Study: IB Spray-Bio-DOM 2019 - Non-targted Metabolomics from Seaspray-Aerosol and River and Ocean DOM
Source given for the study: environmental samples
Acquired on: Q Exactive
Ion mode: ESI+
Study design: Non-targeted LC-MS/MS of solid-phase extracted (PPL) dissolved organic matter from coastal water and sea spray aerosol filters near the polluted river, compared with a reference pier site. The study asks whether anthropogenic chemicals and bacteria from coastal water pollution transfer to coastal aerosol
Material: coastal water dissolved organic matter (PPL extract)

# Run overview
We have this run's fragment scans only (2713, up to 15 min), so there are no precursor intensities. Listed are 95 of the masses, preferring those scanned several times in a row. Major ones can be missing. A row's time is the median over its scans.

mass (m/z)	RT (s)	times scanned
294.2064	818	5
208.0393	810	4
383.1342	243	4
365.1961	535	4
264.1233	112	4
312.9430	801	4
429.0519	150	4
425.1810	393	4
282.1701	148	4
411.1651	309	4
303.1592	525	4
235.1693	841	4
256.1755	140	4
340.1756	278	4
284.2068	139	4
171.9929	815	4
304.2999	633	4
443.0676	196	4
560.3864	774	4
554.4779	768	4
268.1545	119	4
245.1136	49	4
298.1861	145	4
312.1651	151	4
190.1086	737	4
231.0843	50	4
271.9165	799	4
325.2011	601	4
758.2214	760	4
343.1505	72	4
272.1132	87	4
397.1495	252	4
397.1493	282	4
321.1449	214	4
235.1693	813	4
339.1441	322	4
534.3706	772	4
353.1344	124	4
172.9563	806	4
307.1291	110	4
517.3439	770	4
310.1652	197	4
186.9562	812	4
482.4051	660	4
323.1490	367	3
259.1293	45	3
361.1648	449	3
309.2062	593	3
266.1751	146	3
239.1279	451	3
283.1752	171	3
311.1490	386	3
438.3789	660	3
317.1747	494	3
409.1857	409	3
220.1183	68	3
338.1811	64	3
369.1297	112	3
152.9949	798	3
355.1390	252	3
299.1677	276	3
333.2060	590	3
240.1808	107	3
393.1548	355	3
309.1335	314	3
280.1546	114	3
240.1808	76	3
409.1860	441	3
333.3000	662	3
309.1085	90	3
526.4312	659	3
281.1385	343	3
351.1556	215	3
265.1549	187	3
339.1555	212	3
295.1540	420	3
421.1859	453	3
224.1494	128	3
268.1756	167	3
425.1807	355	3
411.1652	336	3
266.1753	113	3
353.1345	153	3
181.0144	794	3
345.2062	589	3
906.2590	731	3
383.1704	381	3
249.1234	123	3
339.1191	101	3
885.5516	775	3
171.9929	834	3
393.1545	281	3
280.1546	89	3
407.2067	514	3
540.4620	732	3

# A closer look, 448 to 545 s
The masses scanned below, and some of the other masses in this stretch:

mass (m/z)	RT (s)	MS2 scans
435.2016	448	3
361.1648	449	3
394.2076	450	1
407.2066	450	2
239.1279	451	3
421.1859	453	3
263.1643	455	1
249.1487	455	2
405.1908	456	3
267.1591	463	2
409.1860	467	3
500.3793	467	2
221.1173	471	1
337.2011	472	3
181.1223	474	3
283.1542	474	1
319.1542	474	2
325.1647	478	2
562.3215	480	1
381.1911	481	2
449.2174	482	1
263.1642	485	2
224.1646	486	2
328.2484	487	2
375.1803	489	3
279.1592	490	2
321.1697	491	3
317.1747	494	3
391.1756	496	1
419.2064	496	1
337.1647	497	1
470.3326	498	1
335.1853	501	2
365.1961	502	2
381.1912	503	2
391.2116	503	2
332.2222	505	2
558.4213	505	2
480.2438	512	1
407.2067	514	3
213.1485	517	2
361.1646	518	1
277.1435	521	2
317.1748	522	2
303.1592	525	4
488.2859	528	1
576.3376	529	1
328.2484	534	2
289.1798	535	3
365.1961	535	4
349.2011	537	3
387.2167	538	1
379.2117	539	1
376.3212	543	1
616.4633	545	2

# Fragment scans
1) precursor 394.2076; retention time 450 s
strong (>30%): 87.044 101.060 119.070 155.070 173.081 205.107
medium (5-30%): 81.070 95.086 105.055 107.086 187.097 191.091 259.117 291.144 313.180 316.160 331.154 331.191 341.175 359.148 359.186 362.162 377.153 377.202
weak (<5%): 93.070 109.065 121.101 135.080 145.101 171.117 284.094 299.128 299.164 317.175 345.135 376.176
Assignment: Likely formula C17H28O9 ([M+NH4]+, ion C17H32NO9+). (p = 0.99). Likely class: Carboxylic acids and derivatives.
Peak formulas, by exact mass:
- 316.160 = C11H26NO9+
- 291.144 = C13H23O7+
- 259.117 = C12H19O6+
- 205.107 = C9H17O5+
- 191.091 = C8H15O5+
- 187.097 = C9H15O4+
- 173.081 = C8H13O4+
- 171.117 = C13H15+
- 155.070 = C8H11O3+
- 145.101 = C11H13+
- 135.080 = C9H11O+
- 119.070 = C5H11O3+
- 109.065 = C7H9O+
- 107.086 = C8H11+
- 105.055 = C4H9O3+
- 101.060 = C5H9O2+
- 95.086 = C7H11+
- 93.070 = C7H9+
- 87.044 = C4H7O2+
- 81.070 = C6H9+

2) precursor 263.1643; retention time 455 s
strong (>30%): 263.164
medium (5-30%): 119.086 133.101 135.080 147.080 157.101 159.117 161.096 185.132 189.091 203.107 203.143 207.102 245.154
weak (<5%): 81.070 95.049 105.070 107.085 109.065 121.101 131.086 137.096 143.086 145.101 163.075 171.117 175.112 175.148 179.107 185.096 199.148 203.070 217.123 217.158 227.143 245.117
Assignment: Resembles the [M+H-H2O]+ spectrum of artemisinin (CC1CCC2C(C)C(=O)OC3OC4(C)CCC1C32OO4, m/z 265.1434); the precursor differs by +CH2 -O. Ion formula C16H23O3+. Treat the relationship as a lead only.
Peak formulas, by exact mass:
- 263.164 = precursor
- 245.154 = C16H21O2+
- 227.143 = C16H19O+
- 217.158 = C15H21O+
- 207.102 = C12H15O3+
- 203.143 = C14H19O+
- 199.148 = C15H19+
- 189.091 = C12H13O2+
- 185.132 = C14H17+
- 179.107 = C11H15O2+
- 175.148 = C13H19+
- 175.112 = C12H15O+
- 171.117 = C13H15+
- 161.096 = C11H13O+
- 159.117 = C12H15+
- 157.101 = C12H13+
- 147.080 = C10H11O+
- 145.101 = C11H13+
- 143.086 = C11H11+
- 135.080 = C9H11O+
- 133.101 = C10H13+
- 131.086 = C10H11+
- 121.101 = C9H13+
- 119.086 = C9H11+
- 109.065 = C7H9O+
- 107.085 = C8H11+
- 105.070 = C8H9+
- 95.049 = C6H7O+
- 81.070 = C6H9+

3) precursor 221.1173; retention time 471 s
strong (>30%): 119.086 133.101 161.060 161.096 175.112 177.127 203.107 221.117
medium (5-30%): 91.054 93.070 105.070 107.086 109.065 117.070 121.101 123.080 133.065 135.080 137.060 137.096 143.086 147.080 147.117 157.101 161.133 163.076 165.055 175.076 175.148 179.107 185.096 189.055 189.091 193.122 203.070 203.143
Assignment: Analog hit: Eremofortin B | C=C(C)C1CC2(C)C(=CC1=O)C1OC1C(O)C2C | [M+H]+ | delta -28.0313 | -C2H4. That gives C13H16O3 ([M+H]+). Treat the relationship as a lead only.
Peak formulas, by exact mass:
- 221.117 = precursor
- 203.107 = C13H15O2+
- 193.122 = C12H17O2+
- 189.091 = C12H13O2+
- 185.096 = C13H13O+
- 179.107 = C11H15O2+
- 177.127 = C12H17O+
- 175.112 = C12H15O+
- 165.055 = C9H9O3+
- 163.076 = C10H11O2+
- 161.096 = C11H13O+
- 161.060 = C10H9O2+
- 157.101 = C12H13+
- 147.117 = C11H15+
- 147.080 = C10H11O+
- 143.086 = C11H11+
- 137.096 = C9H13O+
- 137.060 = C8H9O2+
- 135.080 = C9H11O+
- 133.101 = C10H13+
- 133.065 = C9H9O+
- 123.080 = C8H11O+
- 121.101 = C9H13+
- 119.086 = C9H11+
- 117.070 = C9H9+
- 109.065 = C7H9O+
- 107.086 = C8H11+
- 105.070 = C8H9+
- 93.070 = C7H9+
- 91.054 = C7H7+

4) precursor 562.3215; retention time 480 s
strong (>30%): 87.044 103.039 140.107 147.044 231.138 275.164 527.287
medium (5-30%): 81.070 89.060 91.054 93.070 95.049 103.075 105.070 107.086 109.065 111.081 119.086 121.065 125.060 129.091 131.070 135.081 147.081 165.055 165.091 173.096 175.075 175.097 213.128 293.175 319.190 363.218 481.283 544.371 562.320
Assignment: Composition C27H48NO11+; not identified further. (p = 0.93).
Peak formulas, by exact mass:
- 562.320 = precursor
- 527.287 = C27H43O10+
- 293.175 = C17H25O4+
- 275.164 = C17H23O3+
- 231.138 = C15H19O2+
- 213.128 = C15H17O+
- 175.097 = C8H15O4+
- 175.075 = C11H11O2+
- 173.096 = C12H13O+
- 165.091 = C10H13O2+
- 165.055 = C9H9O3+
- 147.081 = C10H11O+
- 147.044 = C9H7O2+
- 135.081 = C9H11O+
- 131.070 = C6H11O3+
- 129.091 = C7H13O2+
- 125.060 = C7H9O2+
- 121.065 = C8H9O+
- 119.086 = C9H11+
- 111.081 = C7H11O+
- 109.065 = C7H9O+
- 107.086 = C8H11+
- 105.070 = C8H9+
- 103.075 = C5H11O2+
- 103.039 = C4H7O3+
- 95.049 = C6H7O+
- 93.070 = C7H9+
- 91.054 = C7H7+
- 89.060 = C4H9O2+
- 87.044 = C4H7O2+
- 81.070 = C6H9+

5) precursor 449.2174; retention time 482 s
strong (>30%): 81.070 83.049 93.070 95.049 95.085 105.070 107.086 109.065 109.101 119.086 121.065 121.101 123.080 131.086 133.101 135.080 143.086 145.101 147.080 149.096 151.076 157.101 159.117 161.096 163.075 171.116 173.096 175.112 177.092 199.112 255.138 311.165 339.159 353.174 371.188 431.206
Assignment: Likely formula C24H32O8 ([M+H]+, ion C24H33O8+). (p = 0.94).
Peak formulas, by exact mass:
- 431.206 = C24H31O7+
- 353.174 = C22H25O4+
- 339.159 = C21H23O4+
- 311.165 = C20H23O3+
- 255.138 = C17H19O2+
- 199.112 = C14H15O+
- 177.092 = C11H13O2+
- 175.112 = C12H15O+
- 173.096 = C12H13O+
- 171.116 = C13H15+
- 163.075 = C10H11O2+
- 161.096 = C11H13O+
- 159.117 = C12H15+
- 157.101 = C12H13+
- 151.076 = C9H11O2+
- 149.096 = C10H13O+
- 147.080 = C10H11O+
- 145.101 = C11H13+
- 143.086 = C11H11+
- 135.080 = C9H11O+
- 133.101 = C10H13+
- 131.086 = C10H11+
- 123.080 = C8H11O+
- 121.101 = C9H13+
- 121.065 = C8H9O+
- 119.086 = C9H11+
- 109.101 = C8H13+
- 109.065 = C7H9O+
- 107.086 = C8H11+
- 105.070 = C8H9+
- 95.085 = C7H11+
- 95.049 = C6H7O+
- 93.070 = C7H9+
- 83.049 = C5H7O+
- 81.070 = C6H9+

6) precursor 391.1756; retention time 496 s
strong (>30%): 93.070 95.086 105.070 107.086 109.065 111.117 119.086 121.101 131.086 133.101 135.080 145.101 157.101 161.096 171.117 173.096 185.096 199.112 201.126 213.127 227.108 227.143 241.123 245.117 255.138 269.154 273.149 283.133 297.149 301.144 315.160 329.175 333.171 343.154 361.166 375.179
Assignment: Composition C21H27O7+; not identified further. (p = 0.97).
Peak formulas, by exact mass:
- 361.166 = C20H25O6+
- 343.154 = C20H23O5+
- 333.171 = C19H25O5+
- 329.175 = C20H25O4+
- 315.160 = C19H23O4+
- 301.144 = C18H21O4+
- 297.149 = C19H21O3+
- 283.133 = C18H19O3+
- 273.149 = C17H21O3+
- 269.154 = C18H21O2+
- 255.138 = C17H19O2+
- 245.117 = C15H17O3+
- 241.123 = C16H17O2+
- 227.143 = C16H19O+
- 227.108 = C15H15O2+
- 213.127 = C15H17O+
- 199.112 = C14H15O+
- 185.096 = C13H13O+
- 173.096 = C12H13O+
- 171.117 = C13H15+
- 161.096 = C11H13O+
- 157.101 = C12H13+
- 145.101 = C11H13+
- 135.080 = C9H11O+
- 133.101 = C10H13+
- 131.086 = C10H11+
- 121.101 = C9H13+
- 119.086 = C9H11+
- 111.117 = C8H15+
- 109.065 = C7H9O+
- 107.086 = C8H11+
- 105.070 = C8H9+
- 95.086 = C7H11+
- 93.070 = C7H9+

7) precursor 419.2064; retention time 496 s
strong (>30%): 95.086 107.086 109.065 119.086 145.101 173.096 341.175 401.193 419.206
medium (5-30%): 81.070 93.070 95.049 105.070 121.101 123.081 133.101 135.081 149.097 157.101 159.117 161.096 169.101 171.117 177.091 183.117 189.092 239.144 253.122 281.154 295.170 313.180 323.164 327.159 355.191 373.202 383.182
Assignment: Likely formula C23H30O7 ([M+H]+, ion C23H31O7+). (p = 0.82).
Peak formulas, by exact mass:
- 419.206 = precursor
- 373.202 = C22H29O5+
- 355.191 = C22H27O4+
- 341.175 = C21H25O4+
- 327.159 = C20H23O4+
- 323.164 = C21H23O3+
- 313.180 = C20H25O3+
- 295.170 = C20H23O2+
- 281.154 = C19H21O2+
- 253.122 = C17H17O2+
- 239.144 = C17H19O+
- 189.092 = C12H13O2+
- 183.117 = C14H15+
- 177.091 = C11H13O2+
- 173.096 = C12H13O+
- 171.117 = C13H15+
- 169.101 = C13H13+
- 161.096 = C11H13O+
- 159.117 = C12H15+
- 157.101 = C12H13+
- 149.097 = C10H13O+
- 145.101 = C11H13+
- 135.081 = C9H11O+
- 133.101 = C10H13+
- 123.081 = C8H11O+
- 121.101 = C9H13+
- 119.086 = C9H11+
- 109.065 = C7H9O+
- 107.086 = C8H11+
- 105.070 = C8H9+
- 95.086 = C7H11+
- 95.049 = C6H7O+
- 93.070 = C7H9+
- 81.070 = C6H9+

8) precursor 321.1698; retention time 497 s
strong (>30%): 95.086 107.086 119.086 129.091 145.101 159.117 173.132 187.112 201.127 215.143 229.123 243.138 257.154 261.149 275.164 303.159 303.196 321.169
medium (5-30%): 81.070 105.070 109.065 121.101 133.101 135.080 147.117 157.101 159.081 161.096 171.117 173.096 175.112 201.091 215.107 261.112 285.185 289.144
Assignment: Likely formula C18H24O5 ([M+H]+, ion C18H25O5+). (p = 0.87).
Peak formulas, by exact mass:
- 321.169 = precursor
- 303.159 = C18H23O4+
- 289.144 = C17H21O4+
- 275.164 = C17H23O3+
- 261.149 = C16H21O3+
- 261.112 = C15H17O4+
- 257.154 = C17H21O2+
- 243.138 = C16H19O2+
- 229.123 = C15H17O2+
- 215.143 = C15H19O+
- 215.107 = C14H15O2+
- 201.127 = C14H17O+
- 201.091 = C13H13O2+
- 187.112 = C13H15O+
- 175.112 = C12H15O+
- 173.132 = C13H17+
- 173.096 = C12H13O+
- 171.117 = C13H15+
- 161.096 = C11H13O+
- 159.117 = C12H15+
- 159.081 = C11H11O+
- 157.101 = C12H13+
- 147.117 = C11H15+
- 145.101 = C11H13+
- 135.080 = C9H11O+
- 133.101 = C10H13+
- 129.091 = C7H13O2+
- 121.101 = C9H13+
- 119.086 = C9H11+
- 109.065 = C7H9O+
- 107.086 = C8H11+
- 105.070 = C8H9+
- 95.086 = C7H11+
- 81.070 = C6H9+

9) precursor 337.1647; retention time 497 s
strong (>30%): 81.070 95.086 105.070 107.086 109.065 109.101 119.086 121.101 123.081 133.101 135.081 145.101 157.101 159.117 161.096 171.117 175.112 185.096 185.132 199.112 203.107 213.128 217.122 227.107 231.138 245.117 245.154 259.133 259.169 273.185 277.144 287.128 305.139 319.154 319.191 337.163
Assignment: Likely formula C18H24O6 ([M+H]+, ion C18H25O6+). (p = 0.86).
Peak formulas, by exact mass:
- 337.163 = precursor
- 319.154 = C18H23O5+
- 305.139 = C17H21O5+
- 287.128 = C17H19O4+
- 277.144 = C16H21O4+
- 259.169 = C17H23O2+
- 259.133 = C16H19O3+
- 245.154 = C16H21O2+
- 245.117 = C15H17O3+
- 231.138 = C15H19O2+
- 227.107 = C15H15O2+
- 217.122 = C14H17O2+
- 213.128 = C15H17O+
- 203.107 = C13H15O2+
- 199.112 = C14H15O+
- 185.132 = C14H17+
- 185.096 = C13H13O+
- 175.112 = C12H15O+
- 171.117 = C13H15+
- 161.096 = C11H13O+
- 159.117 = C12H15+
- 157.101 = C12H13+
- 145.101 = C11H13+
- 135.081 = C9H11O+
- 133.101 = C10H13+
- 123.081 = C8H11O+
- 121.101 = C9H13+
- 119.086 = C9H11+
- 109.101 = C8H13+
- 109.065 = C7H9O+
- 107.086 = C8H11+
- 105.070 = C8H9+
- 95.086 = C7H11+
- 81.070 = C6H9+

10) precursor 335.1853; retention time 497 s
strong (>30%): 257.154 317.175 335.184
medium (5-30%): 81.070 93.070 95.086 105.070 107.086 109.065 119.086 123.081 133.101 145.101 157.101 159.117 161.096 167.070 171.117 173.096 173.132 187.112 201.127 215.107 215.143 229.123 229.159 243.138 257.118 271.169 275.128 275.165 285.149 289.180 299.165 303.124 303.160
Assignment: Composition C19H27O5+; not identified further. (p = 1.00).
Peak formulas, by exact mass:
- 335.184 = precursor
- 317.175 = C19H25O4+
- 303.160 = C18H23O4+
- 299.165 = C19H23O3+
- 289.180 = C18H25O3+
- 285.149 = C18H21O3+
- 275.165 = C17H23O3+
- 275.128 = C16H19O4+
- 271.169 = C18H23O2+
- 257.154 = C17H21O2+
- 257.118 = C16H17O3+
- 243.138 = C16H19O2+
- 229.159 = C16H21O+
- 229.123 = C15H17O2+
- 215.143 = C15H19O+
- 215.107 = C14H15O2+
- 201.127 = C14H17O+
- 187.112 = C13H15O+
- 173.132 = C13H17+
- 173.096 = C12H13O+
- 171.117 = C13H15+
- 167.070 = C9H11O3+
- 161.096 = C11H13O+
- 159.117 = C12H15+
- 157.101 = C12H13+
- 145.101 = C11H13+
- 133.101 = C10H13+
- 123.081 = C8H11O+
- 119.086 = C9H11+
- 109.065 = C7H9O+
- 107.086 = C8H11+
- 105.070 = C8H9+
- 95.086 = C7H11+
- 93.070 = C7H9+
- 81.070 = C6H9+

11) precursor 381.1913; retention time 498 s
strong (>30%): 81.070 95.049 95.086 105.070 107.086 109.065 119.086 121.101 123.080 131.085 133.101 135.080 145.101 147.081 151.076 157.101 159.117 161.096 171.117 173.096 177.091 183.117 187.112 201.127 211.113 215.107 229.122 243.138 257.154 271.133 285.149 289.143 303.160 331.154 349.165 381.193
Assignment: Likely formula C20H28O7 ([M+H]+, ion C20H29O7+). (p = 0.97).
Peak formulas, by exact mass:
- 381.193 = precursor
- 349.165 = C19H25O6+
- 331.154 = C19H23O5+
- 303.160 = C18H23O4+
- 289.143 = C17H21O4+
- 285.149 = C18H21O3+
- 271.133 = C17H19O3+
- 257.154 = C17H21O2+
- 243.138 = C16H19O2+
- 229.122 = C15H17O2+
- 215.107 = C14H15O2+
- 201.127 = C14H17O+
- 187.112 = C13H15O+
- 183.117 = C14H15+
- 177.091 = C11H13O2+
- 173.096 = C12H13O+
- 171.117 = C13H15+
- 161.096 = C11H13O+
- 159.117 = C12H15+
- 157.101 = C12H13+
- 151.076 = C9H11O2+
- 147.081 = C10H11O+
- 145.101 = C11H13+
- 135.080 = C9H11O+
- 133.101 = C10H13+
- 131.085 = C10H11+
- 123.080 = C8H11O+
- 121.101 = C9H13+
- 119.086 = C9H11+
- 109.065 = C7H9O+
- 107.086 = C8H11+
- 105.070 = C8H9+
- 95.086 = C7H11+
- 95.049 = C6H7O+
- 81.070 = C6H9+

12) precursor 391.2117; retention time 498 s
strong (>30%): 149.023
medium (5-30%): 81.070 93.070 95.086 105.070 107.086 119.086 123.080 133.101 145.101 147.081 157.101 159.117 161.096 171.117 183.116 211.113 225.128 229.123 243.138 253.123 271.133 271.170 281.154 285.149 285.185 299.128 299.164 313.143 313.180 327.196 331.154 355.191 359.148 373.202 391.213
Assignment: Composition C22H31O6+; not identified further. (p = 1.00).
Peak formulas, by exact mass:
- 391.213 = precursor
- 373.202 = C22H29O5+
- 355.191 = C22H27O4+
- 331.154 = C19H23O5+
- 327.196 = C21H27O3+
- 313.180 = C20H25O3+
- 313.143 = C19H21O4+
- 299.164 = C19H23O3+
- 285.185 = C19H25O2+
- 285.149 = C18H21O3+
- 281.154 = C19H21O2+
- 271.170 = C18H23O2+
- 271.133 = C17H19O3+
- 243.138 = C16H19O2+
- 229.123 = C15H17O2+
- 225.128 = C16H17O+
- 211.113 = C15H15O+
- 183.116 = C14H15+
- 171.117 = C13H15+
- 161.096 = C11H13O+
- 159.117 = C12H15+
- 157.101 = C12H13+
- 149.023 = C8H5O3+
- 147.081 = C10H11O+
- 145.101 = C11H13+
- 133.101 = C10H13+
- 123.080 = C8H11O+
- 119.086 = C9H11+
- 107.086 = C8H11+
- 105.070 = C8H9+
- 95.086 = C7H11+
- 93.070 = C7H9+
- 81.070 = C6H9+

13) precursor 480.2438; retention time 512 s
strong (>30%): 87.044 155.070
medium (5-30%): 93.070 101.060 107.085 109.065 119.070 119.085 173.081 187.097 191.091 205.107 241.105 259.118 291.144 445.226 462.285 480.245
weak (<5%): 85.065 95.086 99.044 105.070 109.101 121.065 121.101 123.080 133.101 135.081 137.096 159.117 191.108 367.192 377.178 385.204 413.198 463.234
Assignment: Likely formula C21H34O11 ([M+NH4]+, ion C21H38NO11+). (p = 0.95). Likely class: Carboxylic acids and derivatives.
Peak formulas, by exact mass:
- 480.245 = precursor
- 291.144 = C13H23O7+
- 259.118 = C12H19O6+
- 205.107 = C9H17O5+
- 191.091 = C8H15O5+
- 187.097 = C9H15O4+
- 173.081 = C8H13O4+
- 159.117 = C12H15+
- 155.070 = C8H11O3+
- 137.096 = C9H13O+
- 135.081 = C9H11O+
- 133.101 = C10H13+
- 121.101 = C9H13+
- 119.085 = C9H11+
- 119.070 = C5H11O3+
- 109.101 = C8H13+
- 109.065 = C7H9O+
- 107.085 = C8H11+
- 105.070 = C8H9+
- 101.060 = C5H9O2+
- 99.044 = C5H7O2+
- 95.086 = C7H11+
- 93.070 = C7H9+
- 87.044 = C4H7O2+
- 85.065 = C5H9O+
Structure candidates for C21H34O11 [M+NH4]+, most likely first:
- COC(=O)CC(C)OC(=O)CC(C)OC(=O)CC(C)OC(=O)CC(C)OC(=O)CC(C)O (in silico): 18%
- none of these: 82%

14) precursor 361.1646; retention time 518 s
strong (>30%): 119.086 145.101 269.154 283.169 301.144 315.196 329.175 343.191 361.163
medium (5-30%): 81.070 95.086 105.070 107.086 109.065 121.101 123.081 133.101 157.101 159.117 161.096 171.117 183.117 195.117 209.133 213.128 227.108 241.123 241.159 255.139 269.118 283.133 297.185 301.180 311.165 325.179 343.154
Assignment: Composition C20H25O6+; not identified further. (p = 1.00).
Peak formulas, by exact mass:
- 361.163 = precursor
- 343.154 = C20H23O5+
- 301.144 = C18H21O4+
- 283.169 = C19H23O2+
- 283.133 = C18H19O3+
- 269.154 = C18H21O2+
- 269.118 = C17H17O3+
- 255.139 = C17H19O2+
- 241.159 = C17H21O+
- 241.123 = C16H17O2+
- 227.108 = C15H15O2+
- 213.128 = C15H17O+
- 209.133 = C16H17+
- 195.117 = C15H15+
- 183.117 = C14H15+
- 171.117 = C13H15+
- 161.096 = C11H13O+
- 159.117 = C12H15+
- 157.101 = C12H13+
- 145.101 = C11H13+
- 133.101 = C10H13+
- 123.081 = C8H11O+
- 121.101 = C9H13+
- 119.086 = C9H11+
- 109.065 = C7H9O+
- 107.086 = C8H11+
- 105.070 = C8H9+
- 95.086 = C7H11+
- 81.070 = C6H9+

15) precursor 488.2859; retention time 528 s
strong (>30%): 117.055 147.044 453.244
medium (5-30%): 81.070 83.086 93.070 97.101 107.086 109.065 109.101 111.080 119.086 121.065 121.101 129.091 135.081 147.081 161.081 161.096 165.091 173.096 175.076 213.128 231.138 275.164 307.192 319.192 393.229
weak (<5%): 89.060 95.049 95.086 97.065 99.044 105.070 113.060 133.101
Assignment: Likely formula C24H38O9 ([M+NH4]+, ion C24H42NO9+). (p = 0.88).
Peak formulas, by exact mass:
- 231.138 = C15H19O2+
- 213.128 = C15H17O+
- 175.076 = C11H11O2+
- 173.096 = C12H13O+
- 165.091 = C10H13O2+
- 161.096 = C11H13O+
- 161.081 = C7H13O4+
- 147.081 = C10H11O+
- 147.044 = C9H7O2+
- 135.081 = C9H11O+
- 133.101 = C10H13+
- 129.091 = C7H13O2+
- 121.101 = C9H13+
- 121.065 = C8H9O+
- 119.086 = C9H11+
- 117.055 = C5H9O3+
- 113.060 = C6H9O2+
- 111.080 = C7H11O+
- 109.101 = C8H13+
- 109.065 = C7H9O+
- 107.086 = C8H11+
- 105.070 = C8H9+
- 99.044 = C5H7O2+
- 97.101 = C7H13+
- 97.065 = C6H9O+
- 95.086 = C7H11+
- 95.049 = C6H7O+
- 93.070 = C7H9+
- 89.060 = C4H9O2+
- 83.086 = C6H11+
- 81.070 = C6H9+

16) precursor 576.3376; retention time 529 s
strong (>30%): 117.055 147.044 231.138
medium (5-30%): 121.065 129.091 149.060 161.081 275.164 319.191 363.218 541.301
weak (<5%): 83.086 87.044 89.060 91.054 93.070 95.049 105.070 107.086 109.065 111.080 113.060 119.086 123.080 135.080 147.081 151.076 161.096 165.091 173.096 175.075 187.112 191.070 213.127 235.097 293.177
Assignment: Likely formula C28H46O11 ([M+NH4]+, ion C28H50NO11+). (p = 0.96).
Peak formulas, by exact mass:
- 541.301 = C28H45O10+
- 275.164 = C17H23O3+
- 231.138 = C15H19O2+
- 213.127 = C15H17O+
- 161.081 = C7H13O4+
- 149.060 = C9H9O2+
- 147.081 = C10H11O+
- 147.044 = C9H7O2+
- 129.091 = C7H13O2+
- 121.065 = C8H9O+
- 117.055 = C5H9O3+
- 83.086 = C6H11+

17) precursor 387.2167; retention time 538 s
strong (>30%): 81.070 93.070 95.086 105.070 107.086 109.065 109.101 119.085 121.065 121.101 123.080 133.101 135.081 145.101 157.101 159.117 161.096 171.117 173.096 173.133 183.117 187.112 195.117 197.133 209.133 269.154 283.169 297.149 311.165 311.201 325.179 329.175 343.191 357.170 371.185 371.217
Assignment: Composition C23H31O5+; not identified further. (p = 0.99).
Peak formulas, by exact mass:
- 371.185 = C22H27O5+
- 357.170 = C21H25O5+
- 343.191 = C21H27O4+
- 329.175 = C20H25O4+
- 325.179 = C21H25O3+
- 311.201 = C21H27O2+
- 311.165 = C20H23O3+
- 297.149 = C19H21O3+
- 283.169 = C19H23O2+
- 269.154 = C18H21O2+
- 209.133 = C16H17+
- 197.133 = C15H17+
- 195.117 = C15H15+
- 187.112 = C13H15O+
- 183.117 = C14H15+
- 173.133 = C13H17+
- 173.096 = C12H13O+
- 171.117 = C13H15+
- 161.096 = C11H13O+
- 159.117 = C12H15+
- 157.101 = C12H13+
- 145.101 = C11H13+
- 135.081 = C9H11O+
- 133.101 = C10H13+
- 123.080 = C8H11O+
- 121.101 = C9H13+
- 121.065 = C8H9O+
- 119.085 = C9H11+
- 109.101 = C8H13+
- 109.065 = C7H9O+
- 107.086 = C8H11+
- 105.070 = C8H9+
- 95.086 = C7H11+
- 93.070 = C7H9+
- 81.070 = C6H9+

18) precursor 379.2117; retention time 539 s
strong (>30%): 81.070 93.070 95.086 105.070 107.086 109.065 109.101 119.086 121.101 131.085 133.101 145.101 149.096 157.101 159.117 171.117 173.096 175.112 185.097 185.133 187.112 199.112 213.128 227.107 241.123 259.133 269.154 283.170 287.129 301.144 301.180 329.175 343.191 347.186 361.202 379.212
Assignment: Likely formula C21H30O6 ([M+H]+, ion C21H31O6+). (p = 0.86).
Peak formulas, by exact mass:
- 379.212 = precursor
- 361.202 = C21H29O5+
- 347.186 = C20H27O5+
- 343.191 = C21H27O4+
- 329.175 = C20H25O4+
- 301.180 = C19H25O3+
- 301.144 = C18H21O4+
- 283.170 = C19H23O2+
- 269.154 = C18H21O2+
- 259.133 = C16H19O3+
- 213.128 = C15H17O+
- 199.112 = C14H15O+
- 187.112 = C13H15O+
- 185.133 = C14H17+
- 185.097 = C13H13O+
- 175.112 = C12H15O+
- 173.096 = C12H13O+
- 171.117 = C13H15+
- 159.117 = C12H15+
- 157.101 = C12H13+
- 149.096 = C10H13O+
- 145.101 = C11H13+
- 133.101 = C10H13+
- 131.085 = C10H11+
- 121.101 = C9H13+
- 119.086 = C9H11+
- 109.101 = C8H13+
- 109.065 = C7H9O+
- 107.086 = C8H11+
- 105.070 = C8H9+
- 95.086 = C7H11+
- 93.070 = C7H9+
- 81.070 = C6H9+

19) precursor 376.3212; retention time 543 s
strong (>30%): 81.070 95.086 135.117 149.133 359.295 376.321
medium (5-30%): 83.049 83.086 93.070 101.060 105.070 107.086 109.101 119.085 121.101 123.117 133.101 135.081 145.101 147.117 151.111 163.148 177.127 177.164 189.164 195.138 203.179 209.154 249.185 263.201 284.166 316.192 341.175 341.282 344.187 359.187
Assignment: Composition C24H42NO2+; not identified further. (p = 1.00). Likely class: Steroids and steroid derivatives.
Peak formulas, by exact mass:
- 376.321 = precursor
- 359.295 = C24H39O2+
- 263.201 = C17H27O2+
- 249.185 = C16H25O2+
- 209.154 = C13H21O2+
- 203.179 = C15H23+
- 195.138 = C12H19O2+
- 189.164 = C14H21+
- 177.164 = C13H21+
- 177.127 = C12H17O+
- 163.148 = C12H19+
- 151.111 = C10H15O+
- 149.133 = C11H17+
- 147.117 = C11H15+
- 145.101 = C11H13+
- 135.117 = C10H15+
- 135.081 = C9H11O+
- 133.101 = C10H13+
- 123.117 = C9H15+
- 121.101 = C9H13+
- 119.085 = C9H11+
- 109.101 = C8H13+
- 107.086 = C8H11+
- 105.070 = C8H9+
- 101.060 = C5H9O2+
- 95.086 = C7H11+
- 93.070 = C7H9+
- 83.086 = C6H11+
- 83.049 = C5H7O+
- 81.070 = C6H9+

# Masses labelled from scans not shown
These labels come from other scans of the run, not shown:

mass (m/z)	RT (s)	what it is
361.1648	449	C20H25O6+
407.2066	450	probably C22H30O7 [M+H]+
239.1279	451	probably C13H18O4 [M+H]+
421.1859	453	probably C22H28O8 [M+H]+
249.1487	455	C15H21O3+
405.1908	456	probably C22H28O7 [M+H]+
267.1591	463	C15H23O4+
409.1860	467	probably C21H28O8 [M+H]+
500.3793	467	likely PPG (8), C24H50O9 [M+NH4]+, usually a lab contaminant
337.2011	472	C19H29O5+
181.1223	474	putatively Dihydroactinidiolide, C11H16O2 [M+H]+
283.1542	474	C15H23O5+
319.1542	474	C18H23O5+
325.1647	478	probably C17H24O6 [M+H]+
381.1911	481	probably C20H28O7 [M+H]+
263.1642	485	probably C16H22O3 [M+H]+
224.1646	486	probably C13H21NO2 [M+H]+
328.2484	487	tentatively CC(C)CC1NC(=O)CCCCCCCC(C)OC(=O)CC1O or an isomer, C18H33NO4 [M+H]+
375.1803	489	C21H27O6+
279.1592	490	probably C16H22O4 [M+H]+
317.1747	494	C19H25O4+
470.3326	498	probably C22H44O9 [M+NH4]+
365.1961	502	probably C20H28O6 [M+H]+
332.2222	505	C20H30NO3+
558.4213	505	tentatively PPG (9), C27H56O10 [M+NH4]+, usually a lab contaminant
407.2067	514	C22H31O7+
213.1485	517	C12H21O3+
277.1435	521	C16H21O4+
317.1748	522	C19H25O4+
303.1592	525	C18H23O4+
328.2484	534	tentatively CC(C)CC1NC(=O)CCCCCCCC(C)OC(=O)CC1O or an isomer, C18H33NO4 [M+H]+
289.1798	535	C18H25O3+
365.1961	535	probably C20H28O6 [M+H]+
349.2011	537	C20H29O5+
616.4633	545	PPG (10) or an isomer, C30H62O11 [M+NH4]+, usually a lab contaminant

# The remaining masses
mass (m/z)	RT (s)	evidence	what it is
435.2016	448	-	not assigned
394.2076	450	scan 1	probably C17H28O9 [M+NH4]+
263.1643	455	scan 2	C16H23O3+
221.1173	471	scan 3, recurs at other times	probably C13H16O3 [M+H]+ (perhaps background, or a peak's tail)
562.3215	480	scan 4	C27H48NO11+
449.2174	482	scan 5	probably C24H32O8 [M+H]+
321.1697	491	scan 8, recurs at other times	probably C18H24O5 [M+H]+ (perhaps background, or a peak's tail)
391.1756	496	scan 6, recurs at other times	C21H27O7+ (perhaps background, or a peak's tail)
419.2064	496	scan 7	probably C23H30O7 [M+H]+
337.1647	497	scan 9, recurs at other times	probably C18H24O6 [M+H]+ (perhaps background, or a peak's tail)
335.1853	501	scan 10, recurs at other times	C19H27O5+ (perhaps background, or a peak's tail)
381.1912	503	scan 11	probably C20H28O7 [M+H]+
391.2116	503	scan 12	C22H31O6+
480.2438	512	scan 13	probably C21H34O11 [M+NH4]+
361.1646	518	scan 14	C20H25O6+
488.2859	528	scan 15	probably C24H38O9 [M+NH4]+
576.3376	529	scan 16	probably C28H46O11 [M+NH4]+
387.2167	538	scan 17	C23H31O5+
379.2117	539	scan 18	probably C21H30O6 [M+H]+
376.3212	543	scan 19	C24H42NO2+